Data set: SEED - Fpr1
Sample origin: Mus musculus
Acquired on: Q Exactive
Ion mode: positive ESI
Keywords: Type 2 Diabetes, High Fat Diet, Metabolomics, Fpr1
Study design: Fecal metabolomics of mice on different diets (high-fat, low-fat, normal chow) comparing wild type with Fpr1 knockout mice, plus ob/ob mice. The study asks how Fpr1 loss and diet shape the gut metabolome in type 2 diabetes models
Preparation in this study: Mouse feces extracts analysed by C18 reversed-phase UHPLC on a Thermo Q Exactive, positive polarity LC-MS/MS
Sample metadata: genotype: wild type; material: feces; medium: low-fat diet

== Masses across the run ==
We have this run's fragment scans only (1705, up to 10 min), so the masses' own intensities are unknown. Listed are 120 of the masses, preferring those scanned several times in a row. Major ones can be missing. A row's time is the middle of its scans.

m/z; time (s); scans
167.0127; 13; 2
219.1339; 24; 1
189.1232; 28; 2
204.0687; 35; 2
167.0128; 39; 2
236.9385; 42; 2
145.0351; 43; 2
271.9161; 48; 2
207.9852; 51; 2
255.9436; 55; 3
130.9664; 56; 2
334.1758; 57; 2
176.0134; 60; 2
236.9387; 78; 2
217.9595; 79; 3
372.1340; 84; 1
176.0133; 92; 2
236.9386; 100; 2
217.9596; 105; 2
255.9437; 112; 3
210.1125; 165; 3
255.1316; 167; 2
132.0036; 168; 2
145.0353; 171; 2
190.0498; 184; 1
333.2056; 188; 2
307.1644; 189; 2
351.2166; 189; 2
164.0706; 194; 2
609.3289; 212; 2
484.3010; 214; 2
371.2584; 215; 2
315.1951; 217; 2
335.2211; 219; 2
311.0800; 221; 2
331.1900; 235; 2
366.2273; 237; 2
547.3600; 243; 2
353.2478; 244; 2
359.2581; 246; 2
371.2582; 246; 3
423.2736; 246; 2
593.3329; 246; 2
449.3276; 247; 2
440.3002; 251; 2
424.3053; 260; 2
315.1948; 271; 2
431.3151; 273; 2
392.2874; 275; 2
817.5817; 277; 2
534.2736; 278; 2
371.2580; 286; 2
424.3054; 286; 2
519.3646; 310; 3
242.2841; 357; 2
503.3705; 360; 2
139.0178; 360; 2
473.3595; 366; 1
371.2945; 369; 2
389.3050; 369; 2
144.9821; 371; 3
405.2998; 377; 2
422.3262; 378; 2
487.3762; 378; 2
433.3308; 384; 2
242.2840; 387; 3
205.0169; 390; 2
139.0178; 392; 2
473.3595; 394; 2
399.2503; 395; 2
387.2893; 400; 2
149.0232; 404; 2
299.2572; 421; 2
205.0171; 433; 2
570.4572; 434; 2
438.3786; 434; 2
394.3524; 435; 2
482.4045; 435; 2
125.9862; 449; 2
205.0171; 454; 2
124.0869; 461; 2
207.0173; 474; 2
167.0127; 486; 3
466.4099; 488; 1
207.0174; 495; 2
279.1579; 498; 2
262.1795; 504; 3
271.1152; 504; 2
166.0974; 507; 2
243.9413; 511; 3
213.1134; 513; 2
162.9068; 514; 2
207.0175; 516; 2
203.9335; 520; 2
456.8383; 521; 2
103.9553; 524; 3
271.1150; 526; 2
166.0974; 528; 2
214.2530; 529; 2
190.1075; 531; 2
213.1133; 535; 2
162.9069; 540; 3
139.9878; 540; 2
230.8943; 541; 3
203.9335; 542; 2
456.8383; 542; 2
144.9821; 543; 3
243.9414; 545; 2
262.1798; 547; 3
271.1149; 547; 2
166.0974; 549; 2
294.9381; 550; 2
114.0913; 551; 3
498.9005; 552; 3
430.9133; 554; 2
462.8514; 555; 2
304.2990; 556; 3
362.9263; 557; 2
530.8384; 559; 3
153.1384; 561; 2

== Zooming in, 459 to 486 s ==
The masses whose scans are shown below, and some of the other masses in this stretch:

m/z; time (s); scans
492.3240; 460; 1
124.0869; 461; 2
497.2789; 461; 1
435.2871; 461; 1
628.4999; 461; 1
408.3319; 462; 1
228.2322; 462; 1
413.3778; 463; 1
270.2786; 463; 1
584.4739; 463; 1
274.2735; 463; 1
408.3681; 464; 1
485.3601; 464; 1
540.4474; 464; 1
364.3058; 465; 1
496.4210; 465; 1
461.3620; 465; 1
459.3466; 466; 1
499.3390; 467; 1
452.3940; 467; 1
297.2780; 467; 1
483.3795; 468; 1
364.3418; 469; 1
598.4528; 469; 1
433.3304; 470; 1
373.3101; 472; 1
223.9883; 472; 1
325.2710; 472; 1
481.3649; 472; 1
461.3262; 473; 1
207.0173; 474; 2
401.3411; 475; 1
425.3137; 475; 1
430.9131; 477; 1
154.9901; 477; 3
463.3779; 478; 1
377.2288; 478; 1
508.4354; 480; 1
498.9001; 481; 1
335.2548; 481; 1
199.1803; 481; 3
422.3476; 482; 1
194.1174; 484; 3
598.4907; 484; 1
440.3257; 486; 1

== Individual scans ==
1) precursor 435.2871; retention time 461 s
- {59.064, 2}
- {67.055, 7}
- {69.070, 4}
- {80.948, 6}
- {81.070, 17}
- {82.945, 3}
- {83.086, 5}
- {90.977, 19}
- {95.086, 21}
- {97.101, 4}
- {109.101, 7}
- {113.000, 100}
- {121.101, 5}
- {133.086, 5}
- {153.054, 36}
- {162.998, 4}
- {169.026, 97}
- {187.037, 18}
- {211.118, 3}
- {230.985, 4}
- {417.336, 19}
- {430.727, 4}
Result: Likely formula C22H43O6P ([M+H]+, ion C22H44O6P+). This scan alone may not settle the call. Estimated probability 0.90.
Chance of each structure for C22H43O6P [M+H]+:
  CCCCCCCCC=CCCCCCCC=COCC(O)COP(=O)(O)OC (in silico), p=0.12
  something else, p=0.88
Annotated peaks:
  m/z 67.055 C5H7+
  m/z 69.070 C5H9+
  m/z 81.070 C6H9+
  m/z 83.086 C6H11+
  m/z 95.086 C7H11+
  m/z 97.101 C7H13+
  m/z 109.101 C8H13+
  m/z 113.000 CH6O4P+
  m/z 121.101 C9H13+
  m/z 153.054 C8H9O3+
  m/z 169.026 C4H10O5P+
  m/z 187.037 C4H12O6P+

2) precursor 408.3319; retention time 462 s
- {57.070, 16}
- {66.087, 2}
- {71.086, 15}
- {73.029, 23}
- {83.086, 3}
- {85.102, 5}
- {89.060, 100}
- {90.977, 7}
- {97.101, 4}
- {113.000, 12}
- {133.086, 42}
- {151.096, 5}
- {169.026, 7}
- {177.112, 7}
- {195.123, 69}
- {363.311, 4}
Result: [M+NH4]+ of C21H42O6; a weak lead is 2-[2-[2-(2-dodecoxyethoxy)ethoxy]ethoxy]ethyl formate, CCCCCCCCCCCCOCCOCCOCCOCCOC=O or something close to it. Estimated probability 0.69. Likely class: Carboxylic acids and derivatives.
Annotated peaks:
  m/z 57.070 C4H9+
  m/z 71.086 C5H11+
  m/z 73.029 C3H5O2+
  m/z 85.102 C6H13+
  m/z 97.101 C7H13+
  m/z 151.096 C6H15O4+
  m/z 195.123 C8H19O5+

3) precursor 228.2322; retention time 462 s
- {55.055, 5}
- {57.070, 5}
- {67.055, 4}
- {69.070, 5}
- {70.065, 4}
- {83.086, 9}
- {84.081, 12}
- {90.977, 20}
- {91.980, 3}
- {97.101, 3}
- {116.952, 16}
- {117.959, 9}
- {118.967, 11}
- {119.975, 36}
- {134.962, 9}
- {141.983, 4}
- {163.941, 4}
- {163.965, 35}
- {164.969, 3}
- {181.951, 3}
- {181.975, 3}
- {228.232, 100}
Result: Likely formula C14H29NO ([M+H]+, ion C14H30NO+). Much of the strong signal is not assigned to this ion.

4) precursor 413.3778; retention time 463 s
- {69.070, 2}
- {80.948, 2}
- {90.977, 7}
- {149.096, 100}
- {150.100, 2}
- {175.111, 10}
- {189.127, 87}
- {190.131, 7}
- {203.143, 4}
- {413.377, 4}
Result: [M+H-H2O]+ of C29H50O2; a weak lead is alpha-Tocopherol, Cc1c(C)c2c(c(C)c1O)CCC(C)(CCCC(C)CCCC(C)CCCC(C)C)O2 or something close to it. Estimated probability 0.61. Likely class: Prenol lipids.
Annotated peaks:
  m/z 149.096 C10H13O+
  m/z 175.111 C12H15O+
  m/z 189.127 C13H17O+
  m/z 413.377 C29H49O+ (precursor)

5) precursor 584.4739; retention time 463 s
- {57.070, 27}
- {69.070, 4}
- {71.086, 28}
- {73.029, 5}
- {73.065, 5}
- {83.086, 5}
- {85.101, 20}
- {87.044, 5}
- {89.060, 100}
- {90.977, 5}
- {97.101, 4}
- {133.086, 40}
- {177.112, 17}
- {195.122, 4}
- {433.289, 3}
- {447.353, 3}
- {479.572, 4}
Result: [M+NH4]+ of C30H62O9; a weak lead is CCCCCCCCCCCCCCOCCOCCOCCOCCOCCOCCOCCOCCO or something close to it. Estimated probability 0.61.
Annotated peaks:
  m/z 57.070 C4H9+
  m/z 71.086 C5H11+
  m/z 73.029 C3H5O2+
  m/z 73.065 C4H9O+
  m/z 83.086 C6H11+
  m/z 85.101 C6H13+
  m/z 87.044 C4H7O2+
  m/z 89.060 C4H9O2+
  m/z 97.101 C7H13+
  m/z 133.086 C6H13O3+
  m/z 177.112 C8H17O4+

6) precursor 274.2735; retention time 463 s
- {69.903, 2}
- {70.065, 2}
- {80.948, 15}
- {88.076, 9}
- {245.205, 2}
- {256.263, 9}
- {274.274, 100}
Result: Composition C16H36NO2+; not identified further. Estimated probability 0.99.
Annotated peaks:
  m/z 256.263 C16H34NO+ (H2O lost)
  m/z 274.274 C16H36NO2+ (precursor)

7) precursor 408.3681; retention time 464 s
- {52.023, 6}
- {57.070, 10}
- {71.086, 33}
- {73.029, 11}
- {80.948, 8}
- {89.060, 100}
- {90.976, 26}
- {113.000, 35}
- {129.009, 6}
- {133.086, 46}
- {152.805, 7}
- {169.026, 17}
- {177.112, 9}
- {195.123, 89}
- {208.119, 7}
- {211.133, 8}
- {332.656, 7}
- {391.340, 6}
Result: Best ion formula, uncertain: C22H50NO5+. Estimated probability 0.66.
Chance of each structure for C22H46O5 [M+NH4]+:
  2-[2-[2-(2-tetradecoxyethoxy)ethoxy]ethoxy]ethanol, CCCCCCCCCCCCCCOCCOCCOCCOCCO, p=0.28
  CCCCCCCCCCCCC(C)OCCOCCOCCOCCO (in silico), p=0.03
  something else, p=0.69
Annotated peaks:
  m/z 57.070 C4H9+
  m/z 71.086 C5H11+
  m/z 73.029 C3H5O2+
  m/z 195.123 C8H19O5+

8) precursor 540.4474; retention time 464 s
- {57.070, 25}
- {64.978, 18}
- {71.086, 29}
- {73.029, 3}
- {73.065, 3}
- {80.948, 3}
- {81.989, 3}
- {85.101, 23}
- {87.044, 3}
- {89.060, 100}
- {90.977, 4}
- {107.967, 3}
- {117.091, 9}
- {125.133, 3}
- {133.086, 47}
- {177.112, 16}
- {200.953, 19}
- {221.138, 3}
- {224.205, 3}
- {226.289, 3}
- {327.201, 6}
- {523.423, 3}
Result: [M+NH4]+ of C28H58O8; a weak lead is CCCCCCCCCCCCCCOCCOCCOCCOCCOCCOCCOCCO or something close to it. Estimated probability 0.62. Likely class: Organooxygen compounds.
Annotated peaks:
  m/z 57.070 C4H9+
  m/z 71.086 C5H11+
  m/z 85.101 C6H13+
  m/z 117.091 C6H13O2+
  m/z 327.201 C14H31O8+

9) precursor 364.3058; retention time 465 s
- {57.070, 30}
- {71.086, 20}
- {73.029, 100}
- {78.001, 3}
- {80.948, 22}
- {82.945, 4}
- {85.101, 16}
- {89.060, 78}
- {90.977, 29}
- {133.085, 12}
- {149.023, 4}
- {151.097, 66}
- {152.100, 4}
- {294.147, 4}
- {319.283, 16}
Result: Likely 2-[2-(2-dodecoxyethoxy)ethoxy]ethyl formate, CCCCCCCCCCCCOCCOCCOCCOC=O or a close isomer (C19H38O5, [M+NH4]+). Estimated probability 0.72. Likely class: Carboxylic acids and derivatives.
Annotated peaks:
  m/z 57.070 C4H9+
  m/z 71.086 C5H11+
  m/z 73.029 C3H5O2+
  m/z 85.101 C6H13+
  m/z 151.097 C6H15O4+
  m/z 319.283 C18H39O4+ (CH3NO lost)

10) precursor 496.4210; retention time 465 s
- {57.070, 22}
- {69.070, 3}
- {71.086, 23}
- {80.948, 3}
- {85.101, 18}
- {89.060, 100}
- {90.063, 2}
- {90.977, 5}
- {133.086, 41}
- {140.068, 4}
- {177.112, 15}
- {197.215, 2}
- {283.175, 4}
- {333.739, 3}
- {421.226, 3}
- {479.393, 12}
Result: [M+NH4]+ of C26H54O7; a weak lead is 3,6,9,12,15,18-Hexaoxadotriacontan-1-ol, CCCCCCCCCCCCCCOCCOCCOCCOCCOCCOCCO or something close to it. Estimated probability 0.58.
Annotated peaks:
  m/z 57.070 C4H9+
  m/z 71.086 C5H11+
  m/z 85.101 C6H13+
  m/z 283.175 C12H27O7+
  m/z 479.393 C26H55O7+ (NH3 lost)

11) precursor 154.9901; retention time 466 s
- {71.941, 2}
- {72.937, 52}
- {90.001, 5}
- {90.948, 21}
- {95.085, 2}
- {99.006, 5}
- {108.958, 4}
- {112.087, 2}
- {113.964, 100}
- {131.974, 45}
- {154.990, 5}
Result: Reads as inorganic or metal-containing ion. Estimated probability 0.80.

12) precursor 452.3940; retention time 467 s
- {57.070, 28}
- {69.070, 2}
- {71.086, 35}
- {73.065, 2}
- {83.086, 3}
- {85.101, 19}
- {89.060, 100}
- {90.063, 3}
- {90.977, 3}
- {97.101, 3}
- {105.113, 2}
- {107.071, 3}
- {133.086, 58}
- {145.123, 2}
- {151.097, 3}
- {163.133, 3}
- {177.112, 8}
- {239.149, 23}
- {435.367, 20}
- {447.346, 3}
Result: [M+NH4]+ of C24H50O6; a weak lead is CCCCCCCCCCCCCCOCCOCCOCCOCCOCCO or something close to it. Estimated probability 0.55. Likely class: Organooxygen compounds.
Annotated peaks:
  m/z 57.070 C4H9+
  m/z 71.086 C5H11+
  m/z 85.101 C6H13+
  m/z 239.149 C10H23O6+
  m/z 435.367 C24H51O6+ (NH3 lost)

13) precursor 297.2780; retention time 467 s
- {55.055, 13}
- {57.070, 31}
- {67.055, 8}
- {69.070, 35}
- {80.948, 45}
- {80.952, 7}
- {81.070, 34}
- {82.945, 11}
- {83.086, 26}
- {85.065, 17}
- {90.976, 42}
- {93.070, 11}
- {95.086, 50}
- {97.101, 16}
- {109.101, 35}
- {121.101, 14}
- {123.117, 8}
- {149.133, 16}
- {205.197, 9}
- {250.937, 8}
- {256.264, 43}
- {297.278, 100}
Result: Likely formula C19H36O2 ([M+H]+, ion C19H37O2+). Estimated probability 0.73.
Annotated peaks:
  m/z 55.055 C4H7+
  m/z 57.070 C4H9+
  m/z 67.055 C5H7+
  m/z 69.070 C5H9+
  m/z 81.070 C6H9+
  m/z 83.086 C6H11+
  m/z 85.065 C5H9O+
  m/z 93.070 C7H9+
  m/z 95.086 C7H11+
  m/z 97.101 C7H13+
  m/z 109.101 C8H13+ (C11H24O2 lost)
  m/z 121.101 C9H13+
  m/z 123.117 C9H15+ (C10H22O2 lost)
  m/z 149.133 C11H17+
  m/z 297.278 C19H37O2+ (precursor)

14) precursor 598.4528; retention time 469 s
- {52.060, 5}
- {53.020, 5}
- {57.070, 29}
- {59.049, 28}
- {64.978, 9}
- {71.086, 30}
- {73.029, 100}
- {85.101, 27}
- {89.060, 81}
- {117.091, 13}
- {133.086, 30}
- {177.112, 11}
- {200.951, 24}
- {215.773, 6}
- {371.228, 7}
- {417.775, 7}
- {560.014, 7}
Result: Likely formula C30H60O10 ([M+NH4]+, ion C30H64NO10+). This scan alone may not settle the call. Estimated probability 0.89.
Annotated peaks:
  m/z 57.070 C4H9+
  m/z 59.049 C3H7O+
  m/z 71.086 C5H11+
  m/z 73.029 C3H5O2+
  m/z 85.101 C6H13+
  m/z 89.060 C4H9O2+
  m/z 117.091 C6H13O2+
  m/z 133.086 C6H13O3+
  m/z 177.112 C8H17O4+
  m/z 371.228 C16H35O9+

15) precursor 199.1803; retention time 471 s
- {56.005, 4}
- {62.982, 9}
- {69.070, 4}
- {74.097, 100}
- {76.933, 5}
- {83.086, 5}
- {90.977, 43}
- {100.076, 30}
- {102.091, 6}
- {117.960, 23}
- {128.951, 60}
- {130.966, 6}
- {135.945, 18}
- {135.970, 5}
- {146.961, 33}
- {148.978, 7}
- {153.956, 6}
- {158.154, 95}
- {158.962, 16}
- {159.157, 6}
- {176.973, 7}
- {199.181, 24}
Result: Best ion formula, uncertain: C11H23N2O+. Estimated probability 0.64.
Annotated peaks:
  m/z 69.070 C5H9+ (C6H14N2O lost)
  m/z 74.097 C4H12N+ (C7H11NO lost)
  m/z 83.086 C6H11+ (C5H12N2O lost)
  m/z 100.076 C5H10NO+ (C6H13N lost)
  m/z 102.091 C5H12NO+ (C6H11N lost)
  m/z 158.154 C9H20NO+ (C2H3N lost)
  m/z 199.181 C11H23N2O+ (precursor)

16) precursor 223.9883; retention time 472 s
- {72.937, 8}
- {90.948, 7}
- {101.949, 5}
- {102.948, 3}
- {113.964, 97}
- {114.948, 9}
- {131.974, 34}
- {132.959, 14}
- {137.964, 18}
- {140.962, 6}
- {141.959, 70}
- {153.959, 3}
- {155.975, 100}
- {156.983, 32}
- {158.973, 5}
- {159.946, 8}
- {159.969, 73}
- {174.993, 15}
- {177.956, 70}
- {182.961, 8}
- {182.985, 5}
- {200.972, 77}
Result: Reads as inorganic or metal-containing ion. Estimated probability 0.80.

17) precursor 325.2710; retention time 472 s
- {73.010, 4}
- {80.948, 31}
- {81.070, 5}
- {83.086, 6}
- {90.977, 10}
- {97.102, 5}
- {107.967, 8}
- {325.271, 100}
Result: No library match. No formula scored well. Small ions: 97.102 C7H13+, 83.086 C6H11+, 81.070 C6H9+.

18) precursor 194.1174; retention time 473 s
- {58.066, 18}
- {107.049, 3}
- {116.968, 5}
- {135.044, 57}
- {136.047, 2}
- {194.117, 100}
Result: Tentatively (4-carboxyphenyl)methyl-trimethylazanium, C[N+](C)(C)Cc1ccc(C(=O)O)cc1 (C11H16NO2, [M]+). Estimated probability 0.58.
Chance of each structure for C11H16NO2 [M]+:
  (4-carboxyphenyl)methyl-trimethylazanium, C[N+](C)(C)Cc1ccc(C(=O)O)cc1, p=0.58
  (3-carboxyphenyl)methyl-trimethylazanium, C[N+](C)(C)Cc1cccc(C(=O)O)c1, p=0.06
  something else, p=0.36
Annotated peaks:
  m/z 58.066 C3H8N+ (C8H8O2 lost)
  m/z 107.049 C7H7O+ (C4H9NO lost)
  m/z 135.044 C8H7O2+ (C3H9N lost)
  m/z 194.117 C11H16NO2+ (precursor)

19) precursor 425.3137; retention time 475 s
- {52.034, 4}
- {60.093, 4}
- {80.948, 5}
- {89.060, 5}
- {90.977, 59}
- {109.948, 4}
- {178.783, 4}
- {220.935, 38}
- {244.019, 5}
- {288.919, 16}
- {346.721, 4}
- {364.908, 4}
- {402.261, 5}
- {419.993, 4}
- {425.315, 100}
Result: Composition C25H42N2NaO2+; not identified further. This ion alone may not settle the call. Much of the strong signal is not assigned to this ion.

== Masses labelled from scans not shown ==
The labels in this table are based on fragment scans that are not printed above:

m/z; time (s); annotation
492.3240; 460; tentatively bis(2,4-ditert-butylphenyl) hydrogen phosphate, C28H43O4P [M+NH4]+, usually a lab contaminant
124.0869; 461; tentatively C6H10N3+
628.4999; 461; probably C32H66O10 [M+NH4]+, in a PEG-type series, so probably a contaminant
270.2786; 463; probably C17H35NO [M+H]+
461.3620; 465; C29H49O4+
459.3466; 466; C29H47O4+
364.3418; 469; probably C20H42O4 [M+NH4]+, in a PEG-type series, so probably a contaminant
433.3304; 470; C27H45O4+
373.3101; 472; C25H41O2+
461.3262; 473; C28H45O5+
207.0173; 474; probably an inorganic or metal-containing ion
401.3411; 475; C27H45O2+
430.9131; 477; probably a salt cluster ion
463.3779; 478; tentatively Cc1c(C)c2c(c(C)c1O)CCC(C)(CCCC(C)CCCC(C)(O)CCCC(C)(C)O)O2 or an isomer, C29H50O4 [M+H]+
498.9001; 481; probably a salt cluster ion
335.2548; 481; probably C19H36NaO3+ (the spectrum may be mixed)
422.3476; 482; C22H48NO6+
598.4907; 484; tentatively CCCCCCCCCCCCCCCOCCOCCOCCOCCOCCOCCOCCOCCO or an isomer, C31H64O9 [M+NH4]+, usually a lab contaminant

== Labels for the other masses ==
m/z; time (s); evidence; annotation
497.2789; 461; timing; probably [M+Na]+ of the molecule that gives 492.3240 (C28H43O4P), usually a lab contaminant
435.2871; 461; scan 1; probably C22H43O6P [M+H]+
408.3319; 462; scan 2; tentatively 2-[2-[2-(2-dodecoxyethoxy)ethoxy]ethoxy]ethyl formate or an isomer, C21H42O6 [M+NH4]+, usually a lab contaminant
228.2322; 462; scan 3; probably C14H29NO [M+H]+ (the spectrum may be mixed)
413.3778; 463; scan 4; tentatively alpha-Tocopherol or an isomer, C29H50O2 [M+H-H2O]+
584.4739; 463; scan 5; tentatively CCCCCCCCCCCCCCOCCOCCOCCOCCOCCOCCOCCOCCO or an isomer, C30H62O9 [M+NH4]+, usually a lab contaminant
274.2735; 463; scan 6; C16H36NO2+
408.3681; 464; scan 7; tentatively C22H50NO5+, in a PEG-type series, so probably a contaminant
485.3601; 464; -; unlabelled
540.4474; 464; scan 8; tentatively CCCCCCCCCCCCCCOCCOCCOCCOCCOCCOCCOCCO or an isomer, C28H58O8 [M+NH4]+, usually a lab contaminant
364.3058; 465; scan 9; likely 2-[2-(2-dodecoxyethoxy)ethoxy]ethyl formate or an isomer, C19H38O5 [M+NH4]+, usually a lab contaminant
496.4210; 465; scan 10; tentatively 3,6,9,12,15,18-Hexaoxadotriacontan-1-ol or an isomer, C26H54O7 [M+NH4]+, usually a lab contaminant
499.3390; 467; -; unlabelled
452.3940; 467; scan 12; tentatively CCCCCCCCCCCCCCOCCOCCOCCOCCOCCO or an isomer, C24H50O6 [M+NH4]+, usually a lab contaminant
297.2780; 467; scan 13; probably C19H36O2 [M+H]+
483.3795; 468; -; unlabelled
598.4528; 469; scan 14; probably C30H60O10 [M+NH4]+
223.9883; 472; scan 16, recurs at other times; probably an inorganic or metal-containing ion (perhaps background, or a peak's tail)
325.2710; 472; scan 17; unlabelled
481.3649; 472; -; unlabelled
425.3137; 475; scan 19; probably C25H42N2NaO2+ (the spectrum may be mixed)
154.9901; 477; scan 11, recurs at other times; probably an inorganic or metal-containing ion (perhaps background, or a peak's tail)
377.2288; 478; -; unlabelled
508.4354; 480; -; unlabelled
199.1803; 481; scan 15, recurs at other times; tentatively C11H23N2O+ (perhaps background, or a peak's tail)
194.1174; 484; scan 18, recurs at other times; tentatively (4-carboxyphenyl)methyl-trimethylazanium, C11H16NO2 [M]+, usually a lab contaminant (perhaps background, or a peak's tail)
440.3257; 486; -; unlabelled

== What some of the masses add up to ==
- At 460 s, 2 masses probably come from one molecule, tentatively bis(2,4-ditert-butylphenyl) hydrogen phosphate (C28H43O4P), usually a lab contaminant: 492.3240 [M+NH4]+ and 497.2789 [M+Na]+.